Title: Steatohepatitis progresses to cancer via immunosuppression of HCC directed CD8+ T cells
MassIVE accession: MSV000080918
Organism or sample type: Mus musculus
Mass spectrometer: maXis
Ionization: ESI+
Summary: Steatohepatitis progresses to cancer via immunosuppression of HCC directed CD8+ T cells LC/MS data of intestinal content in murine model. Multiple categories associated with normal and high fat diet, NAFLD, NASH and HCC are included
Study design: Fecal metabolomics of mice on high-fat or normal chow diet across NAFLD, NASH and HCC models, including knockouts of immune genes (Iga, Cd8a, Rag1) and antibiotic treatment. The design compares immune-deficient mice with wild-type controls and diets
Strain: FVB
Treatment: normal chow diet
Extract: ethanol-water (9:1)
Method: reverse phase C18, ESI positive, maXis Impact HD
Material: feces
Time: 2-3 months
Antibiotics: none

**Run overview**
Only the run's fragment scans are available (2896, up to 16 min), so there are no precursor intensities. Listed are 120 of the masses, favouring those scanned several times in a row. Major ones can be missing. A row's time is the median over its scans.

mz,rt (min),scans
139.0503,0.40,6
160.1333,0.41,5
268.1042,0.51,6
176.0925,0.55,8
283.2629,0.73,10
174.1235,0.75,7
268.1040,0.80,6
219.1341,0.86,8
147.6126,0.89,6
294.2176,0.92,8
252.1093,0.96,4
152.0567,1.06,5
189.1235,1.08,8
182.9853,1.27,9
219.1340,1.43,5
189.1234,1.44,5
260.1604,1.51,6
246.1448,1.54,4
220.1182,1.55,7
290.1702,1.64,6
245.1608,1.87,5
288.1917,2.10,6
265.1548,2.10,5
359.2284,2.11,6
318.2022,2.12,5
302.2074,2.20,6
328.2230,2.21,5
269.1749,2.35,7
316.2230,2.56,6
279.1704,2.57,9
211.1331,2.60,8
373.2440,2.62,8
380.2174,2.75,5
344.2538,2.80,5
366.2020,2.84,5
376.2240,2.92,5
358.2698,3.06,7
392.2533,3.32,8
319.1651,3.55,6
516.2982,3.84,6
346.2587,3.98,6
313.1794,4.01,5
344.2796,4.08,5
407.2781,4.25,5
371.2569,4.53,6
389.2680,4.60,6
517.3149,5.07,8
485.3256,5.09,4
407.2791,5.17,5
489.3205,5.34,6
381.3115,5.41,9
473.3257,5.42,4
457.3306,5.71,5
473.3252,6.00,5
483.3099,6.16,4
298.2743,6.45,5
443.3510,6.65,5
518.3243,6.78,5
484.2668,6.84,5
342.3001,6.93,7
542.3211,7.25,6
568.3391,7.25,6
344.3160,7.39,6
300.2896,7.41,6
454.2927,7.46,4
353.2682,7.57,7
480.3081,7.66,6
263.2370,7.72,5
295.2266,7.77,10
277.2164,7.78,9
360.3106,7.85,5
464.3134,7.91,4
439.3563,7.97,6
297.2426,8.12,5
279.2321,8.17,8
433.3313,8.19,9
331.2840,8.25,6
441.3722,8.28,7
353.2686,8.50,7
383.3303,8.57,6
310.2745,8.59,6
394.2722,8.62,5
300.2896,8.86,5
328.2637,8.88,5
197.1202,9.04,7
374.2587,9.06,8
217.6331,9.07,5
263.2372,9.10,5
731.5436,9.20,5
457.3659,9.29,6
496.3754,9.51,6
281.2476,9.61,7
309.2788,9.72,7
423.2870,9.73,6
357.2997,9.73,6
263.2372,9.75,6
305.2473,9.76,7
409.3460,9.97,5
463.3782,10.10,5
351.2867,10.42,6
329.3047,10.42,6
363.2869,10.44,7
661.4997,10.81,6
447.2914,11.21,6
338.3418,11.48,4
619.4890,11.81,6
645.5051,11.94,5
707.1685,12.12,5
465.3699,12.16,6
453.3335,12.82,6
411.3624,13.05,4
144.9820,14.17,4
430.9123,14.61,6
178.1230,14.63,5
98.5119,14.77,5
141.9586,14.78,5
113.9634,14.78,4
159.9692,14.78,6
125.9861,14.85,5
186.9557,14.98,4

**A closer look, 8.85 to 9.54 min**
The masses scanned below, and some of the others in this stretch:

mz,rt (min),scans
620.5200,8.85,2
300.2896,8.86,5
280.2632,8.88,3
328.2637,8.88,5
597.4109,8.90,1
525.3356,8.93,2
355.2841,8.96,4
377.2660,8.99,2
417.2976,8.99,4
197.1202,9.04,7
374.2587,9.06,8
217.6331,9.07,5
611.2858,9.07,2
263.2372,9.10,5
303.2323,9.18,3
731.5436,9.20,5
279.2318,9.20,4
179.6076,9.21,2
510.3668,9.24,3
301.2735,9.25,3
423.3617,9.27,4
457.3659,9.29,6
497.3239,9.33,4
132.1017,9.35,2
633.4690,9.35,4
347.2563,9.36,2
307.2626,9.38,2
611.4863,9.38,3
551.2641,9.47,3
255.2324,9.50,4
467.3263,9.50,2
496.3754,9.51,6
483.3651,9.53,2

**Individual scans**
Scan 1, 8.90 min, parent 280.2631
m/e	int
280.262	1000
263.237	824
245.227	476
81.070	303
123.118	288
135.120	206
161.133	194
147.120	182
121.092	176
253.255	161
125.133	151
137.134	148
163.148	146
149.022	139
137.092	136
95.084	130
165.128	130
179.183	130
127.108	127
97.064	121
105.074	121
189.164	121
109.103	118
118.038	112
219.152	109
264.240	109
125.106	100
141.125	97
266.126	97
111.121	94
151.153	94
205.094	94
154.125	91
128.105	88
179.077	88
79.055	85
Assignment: The ion is C18H34NO+.

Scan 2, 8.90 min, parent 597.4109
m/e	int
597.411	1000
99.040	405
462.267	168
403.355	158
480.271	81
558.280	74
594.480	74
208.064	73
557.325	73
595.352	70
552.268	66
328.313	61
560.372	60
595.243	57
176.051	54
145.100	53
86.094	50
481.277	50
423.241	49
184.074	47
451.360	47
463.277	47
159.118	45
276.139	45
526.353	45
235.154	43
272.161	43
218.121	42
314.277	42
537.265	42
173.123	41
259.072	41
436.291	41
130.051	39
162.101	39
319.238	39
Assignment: Fragments with one fitting formula: 145.100 C11H13+, 130.051 C5H8NO3+.

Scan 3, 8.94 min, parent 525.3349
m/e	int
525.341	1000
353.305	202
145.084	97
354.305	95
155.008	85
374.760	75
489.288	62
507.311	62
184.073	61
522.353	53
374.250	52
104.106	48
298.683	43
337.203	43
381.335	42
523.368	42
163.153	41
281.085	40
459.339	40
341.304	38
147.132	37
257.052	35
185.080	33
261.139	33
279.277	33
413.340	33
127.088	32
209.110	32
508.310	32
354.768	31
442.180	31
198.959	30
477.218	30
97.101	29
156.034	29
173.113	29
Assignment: Neutral losses: NH3 to 508.310. Fragments with one fitting formula: 97.101 C7H13+.

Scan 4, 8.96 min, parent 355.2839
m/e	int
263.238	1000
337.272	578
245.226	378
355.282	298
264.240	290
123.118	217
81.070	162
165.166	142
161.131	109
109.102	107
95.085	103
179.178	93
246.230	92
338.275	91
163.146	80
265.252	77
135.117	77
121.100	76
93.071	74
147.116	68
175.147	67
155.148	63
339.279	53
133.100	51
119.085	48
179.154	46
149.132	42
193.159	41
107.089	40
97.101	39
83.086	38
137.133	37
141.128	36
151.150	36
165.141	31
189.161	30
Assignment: MG 18:2, C21H38O4, [M+H]+ (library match). Compound class: monoacylglycerol.
Assigned peaks:
- m/z 355.282 precursor
- m/z 337.272 C21H37O3+ loss of H2O
- m/z 265.252 C18H33O+ loss of C3H6O3
- m/z 263.238 C18H31O+ loss of C3H8O3
- m/z 245.226 C18H29+
- m/z 149.132 C11H17+
- m/z 147.116 C11H15+
- m/z 141.128 C9H17O+
- m/z 135.117 C10H15+
- m/z 123.118 C9H15+
- m/z 119.085 C9H11+
- m/z 97.101 C7H13+
- m/z 95.085 C7H11+
- m/z 83.086 C6H11+
- m/z 81.070 C6H9+

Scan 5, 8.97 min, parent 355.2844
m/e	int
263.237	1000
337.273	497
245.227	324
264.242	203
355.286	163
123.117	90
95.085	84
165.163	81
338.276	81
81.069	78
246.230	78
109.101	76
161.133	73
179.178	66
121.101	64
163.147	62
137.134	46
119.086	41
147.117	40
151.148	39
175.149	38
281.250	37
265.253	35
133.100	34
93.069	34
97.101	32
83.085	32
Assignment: Lipid MG 18:2 (C21H38O4, [M+H]+), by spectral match. (monoacylglycerol).
Assigned peaks:
- m/z 355.286 precursor
- m/z 337.273 C21H37O3+ loss of H2O
- m/z 265.253 C18H33O+ loss of C3H6O3
- m/z 263.237 C18H31O+ loss of C3H8O3
- m/z 245.227 C18H29+
- m/z 175.149 C13H19+
- m/z 165.163 C12H21+
- m/z 161.133 C12H17+
- m/z 151.148 C11H19+
- m/z 147.117 C11H15+
- m/z 133.100 C10H13+
- m/z 123.117 C9H15+
- m/z 121.101 C9H13+
- m/z 119.086 C9H11+
- m/z 109.101 C8H13+
- m/z 97.101 C7H13+
- m/z 95.085 C7H11+
- m/z 93.069 C7H9+
- m/z 83.085 C6H11+
- m/z 81.069 C6H9+

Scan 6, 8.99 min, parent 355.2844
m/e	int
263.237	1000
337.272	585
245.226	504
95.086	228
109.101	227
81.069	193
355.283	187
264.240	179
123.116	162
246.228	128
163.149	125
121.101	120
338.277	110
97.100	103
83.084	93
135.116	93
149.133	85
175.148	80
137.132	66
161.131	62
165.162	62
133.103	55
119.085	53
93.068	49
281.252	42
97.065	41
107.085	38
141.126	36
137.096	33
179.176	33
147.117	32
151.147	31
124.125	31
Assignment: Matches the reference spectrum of MG 18:2: C21H38O4, ion [M+H]+. Belongs to monoacylglycerol.
Assigned peaks:
- m/z 355.283 precursor
- m/z 337.272 C21H37O3+ loss of H2O
- m/z 263.237 C18H31O+ loss of C3H8O3
- m/z 245.226 C18H29+
- m/z 175.148 C13H19+
- m/z 163.149 C12H19+
- m/z 149.133 C11H17+
- m/z 147.117 C11H15+
- m/z 137.132 C10H17+
- m/z 121.101 C9H13+
- m/z 119.085 C9H11+
- m/z 109.101 C8H13+
- m/z 107.085 C8H11+
- m/z 97.100 C7H13+
- m/z 97.065 C6H9O+
- m/z 95.086 C7H11+
- m/z 81.069 C6H9+

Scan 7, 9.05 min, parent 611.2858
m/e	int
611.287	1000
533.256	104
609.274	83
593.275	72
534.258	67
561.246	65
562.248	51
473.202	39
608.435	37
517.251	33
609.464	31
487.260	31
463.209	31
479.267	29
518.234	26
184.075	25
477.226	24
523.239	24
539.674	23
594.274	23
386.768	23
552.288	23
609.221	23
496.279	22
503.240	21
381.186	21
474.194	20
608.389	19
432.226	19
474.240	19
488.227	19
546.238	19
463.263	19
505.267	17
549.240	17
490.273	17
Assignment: The ion is C35H39N4O6+. Class: Tetrapyrroles and derivatives.
Assigned peaks:
- m/z 611.287 precursor
- m/z 593.275 C35H37N4O5+ loss of H2O
- m/z 561.246 C34H33N4O4+
- m/z 552.288 C34H38N3O4+ loss of CHNO2
- m/z 549.240 C34H33N2O5+ loss of CH6N2O
- m/z 546.238 C34H32N3O4+
- m/z 534.258 C30H36N3O6+ loss of C5H3N
- m/z 533.256 C33H33N4O3+ loss of C2H6O3
- m/z 518.234 C34H32NO4+ loss of CH7N3O2
- m/z 517.251 C34H33N2O3+ loss of CH6N2O3
- m/z 503.240 C29H33N3O5+•
- m/z 490.273 C34H36NO2+
- m/z 487.260 C30H35N2O4+
- m/z 474.194 C31H26N2O3+•
- m/z 463.263 C33H35O2+
- m/z 463.209 C28H31O6+
- m/z 381.186 C27H25O2+
Possible structures for C35H38N4O6 [M+H]+ (probability):
- CCc1c2[nH]c(c1C)C=C1NC(=C3c4[nH]c(c(C)c4C(=O)C3C(=O)OC)C=c3[nH]c(c(C=O)c3CC)=C2)C(CCC(=O)O)C1C: 10%
- C=Cc1c2[nH]c(c1C=O)C=C1NC(C3=c4[nH]c(c(C)c4=C(O)C3C(=O)OC)C=c3[nH]c(c(C)c3CC)=C2)C(CCC(=O)O)C1C: 6%
- other: 84%

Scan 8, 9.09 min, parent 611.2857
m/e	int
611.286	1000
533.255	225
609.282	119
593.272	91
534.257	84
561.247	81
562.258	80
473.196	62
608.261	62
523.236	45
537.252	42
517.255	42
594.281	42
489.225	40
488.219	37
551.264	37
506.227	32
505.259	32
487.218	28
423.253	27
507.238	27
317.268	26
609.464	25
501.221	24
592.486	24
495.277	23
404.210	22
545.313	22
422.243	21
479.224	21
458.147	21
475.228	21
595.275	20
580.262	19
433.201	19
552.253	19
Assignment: Best ion formula, uncertain: C35H39N4O6+. A better scan would help confirm this.
Assigned peaks:
- m/z 594.281 C35H38N4O5+•
- m/z 562.258 C34H34N4O4+•
- m/z 561.247 C34H33N4O4+
- m/z 552.253 C33H34N3O5+ loss of C2H5NO
- m/z 551.264 C33H35N4O4+ loss of C2H4O2
- m/z 537.252 C32H33N4O4+ loss of C3H6O2
- m/z 533.255 C33H33N4O3+ loss of C2H6O3
- m/z 523.236 C31H31N4O4+ loss of C4H8O2
- m/z 517.255 C30H35N3O5+•
- m/z 507.238 C31H31N4O3+
- m/z 506.227 C28H32N3O6+
- m/z 495.277 C31H35N4O2+
- m/z 489.225 C30H33O6+
- m/z 475.228 C33H31O3+
- m/z 473.196 C29H29O6+
- m/z 422.243 C25H32N3O3+
- m/z 404.210 C28H26N3+
Possible structures for C35H38N4O6 [M+H]+ (probability):
- CCc1c2[nH]c(c1C)C=C1NC(=C3c4[nH]c(c(C)c4C(=O)C3C(=O)OC)C=c3[nH]c(c(C=O)c3CC)=C2)C(CCC(=O)O)C1C: 11%
- C=Cc1c2[nH]c(c1C=O)C=C1NC(C3=c4[nH]c(c(C)c4=C(O)C3C(=O)OC)C=c3[nH]c(c(C)c3CC)=C2)C(CCC(=O)O)C1C: 5%
- other: 84%

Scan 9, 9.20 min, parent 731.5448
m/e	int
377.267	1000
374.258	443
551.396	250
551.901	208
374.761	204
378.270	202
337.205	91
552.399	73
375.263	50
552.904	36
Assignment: The ion is C42H76NaO8+.
Assigned peaks:
- m/z 551.396 C32H55O7+

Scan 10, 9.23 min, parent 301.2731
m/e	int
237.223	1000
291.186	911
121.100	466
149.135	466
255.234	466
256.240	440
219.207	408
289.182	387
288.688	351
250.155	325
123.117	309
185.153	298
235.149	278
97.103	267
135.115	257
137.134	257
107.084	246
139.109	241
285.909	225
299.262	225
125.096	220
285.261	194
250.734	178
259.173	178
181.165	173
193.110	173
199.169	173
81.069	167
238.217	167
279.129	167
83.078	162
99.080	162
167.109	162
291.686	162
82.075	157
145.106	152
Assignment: Best ion formula, uncertain: C18H37O3+. Some main peaks are unassigned, so the spectrum may be mixed.

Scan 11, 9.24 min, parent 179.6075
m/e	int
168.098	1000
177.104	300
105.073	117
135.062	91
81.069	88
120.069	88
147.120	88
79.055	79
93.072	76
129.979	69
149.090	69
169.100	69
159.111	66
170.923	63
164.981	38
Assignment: No confident match or formula.

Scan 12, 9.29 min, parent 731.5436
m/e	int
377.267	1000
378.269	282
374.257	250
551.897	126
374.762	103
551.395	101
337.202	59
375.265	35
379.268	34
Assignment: The ion is C42H76NaO8+.
Assigned peaks:
- m/z 551.395 C32H55O7+
- m/z 337.202 C19H29O5+

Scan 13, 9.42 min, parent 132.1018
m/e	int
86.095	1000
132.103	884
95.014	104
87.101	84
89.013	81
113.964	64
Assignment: Likely formula C6H13NO2 ([M+H]+, ion C6H14NO2+). Class: Carboxylic acids and derivatives.
Assigned peaks:
- m/z 132.103 precursor
- m/z 86.095 C5H12N+ loss of CH2O2
Possible structures for C6H13NO2 [M+H]+ (probability):
- Leucine, CC(C)CC(N)C(=O)O: 30%
- other: 70%

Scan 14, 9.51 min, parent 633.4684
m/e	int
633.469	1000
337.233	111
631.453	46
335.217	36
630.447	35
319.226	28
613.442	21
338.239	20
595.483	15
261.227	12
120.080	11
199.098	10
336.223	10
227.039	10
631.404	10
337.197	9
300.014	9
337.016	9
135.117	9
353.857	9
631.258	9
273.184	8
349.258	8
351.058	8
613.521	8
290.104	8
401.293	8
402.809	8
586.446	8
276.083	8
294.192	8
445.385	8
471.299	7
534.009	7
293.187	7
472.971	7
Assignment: Best ion formula, uncertain: C36H66NaO7+. Another ion of the same compound would help confirm this.
Assigned peaks:
- m/z 633.469 precursor
- m/z 445.385 C33H49+
- m/z 349.258 C18H37O6+
- m/z 337.233 C18H34NaO4+
- m/z 335.217 C18H32NaO4+
- m/z 273.184 C18H25O2+
- m/z 135.117 C10H15+

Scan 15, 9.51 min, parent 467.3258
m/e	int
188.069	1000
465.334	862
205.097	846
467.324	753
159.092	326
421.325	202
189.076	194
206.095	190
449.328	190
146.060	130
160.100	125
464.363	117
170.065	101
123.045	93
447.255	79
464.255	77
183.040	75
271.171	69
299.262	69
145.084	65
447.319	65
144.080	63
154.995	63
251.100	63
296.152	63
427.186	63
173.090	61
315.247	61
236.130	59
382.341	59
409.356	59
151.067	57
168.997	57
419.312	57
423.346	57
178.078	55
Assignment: The ion is C29H43N2O3+.

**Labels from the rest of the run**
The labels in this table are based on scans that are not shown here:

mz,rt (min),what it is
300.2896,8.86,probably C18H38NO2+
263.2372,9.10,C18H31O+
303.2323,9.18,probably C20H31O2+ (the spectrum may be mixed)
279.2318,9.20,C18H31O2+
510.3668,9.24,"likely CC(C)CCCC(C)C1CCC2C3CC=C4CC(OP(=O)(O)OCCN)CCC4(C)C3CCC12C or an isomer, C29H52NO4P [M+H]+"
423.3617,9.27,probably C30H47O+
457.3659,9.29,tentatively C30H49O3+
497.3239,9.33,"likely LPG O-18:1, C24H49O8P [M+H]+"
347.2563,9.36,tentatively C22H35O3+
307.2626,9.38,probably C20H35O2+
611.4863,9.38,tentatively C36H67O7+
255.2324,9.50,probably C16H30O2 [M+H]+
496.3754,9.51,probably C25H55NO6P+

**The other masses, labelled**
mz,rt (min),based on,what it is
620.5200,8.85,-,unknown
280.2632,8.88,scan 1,probably C18H34NO+
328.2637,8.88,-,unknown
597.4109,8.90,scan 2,unknown
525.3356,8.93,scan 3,unknown
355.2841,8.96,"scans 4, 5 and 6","putatively MG 18:2, C21H38O4 [M+H]+"
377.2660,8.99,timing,probably [M+Na]+ of the molecule that gives 355.2841 (putatively MG 18:2)
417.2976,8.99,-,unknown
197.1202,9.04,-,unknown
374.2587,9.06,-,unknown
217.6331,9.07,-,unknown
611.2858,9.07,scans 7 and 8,C35H39N4O6+
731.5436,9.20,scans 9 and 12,C42H76NaO8+
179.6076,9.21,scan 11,unknown
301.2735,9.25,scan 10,tentatively C18H37O3+ (the spectrum may be mixed)
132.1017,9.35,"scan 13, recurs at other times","probably C6H13NO2 [M+H]+ (perhaps background, or a peak's tail)"
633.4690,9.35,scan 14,tentatively C36H66NaO7+
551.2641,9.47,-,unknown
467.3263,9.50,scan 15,probably C29H43N2O3+
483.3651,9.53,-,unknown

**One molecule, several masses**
- At 8.96 min, 2 masses probably come from one molecule, putatively MG 18:2 (C21H38O4): 355.2841 [M+H]+ and 377.2660 [M+Na]+.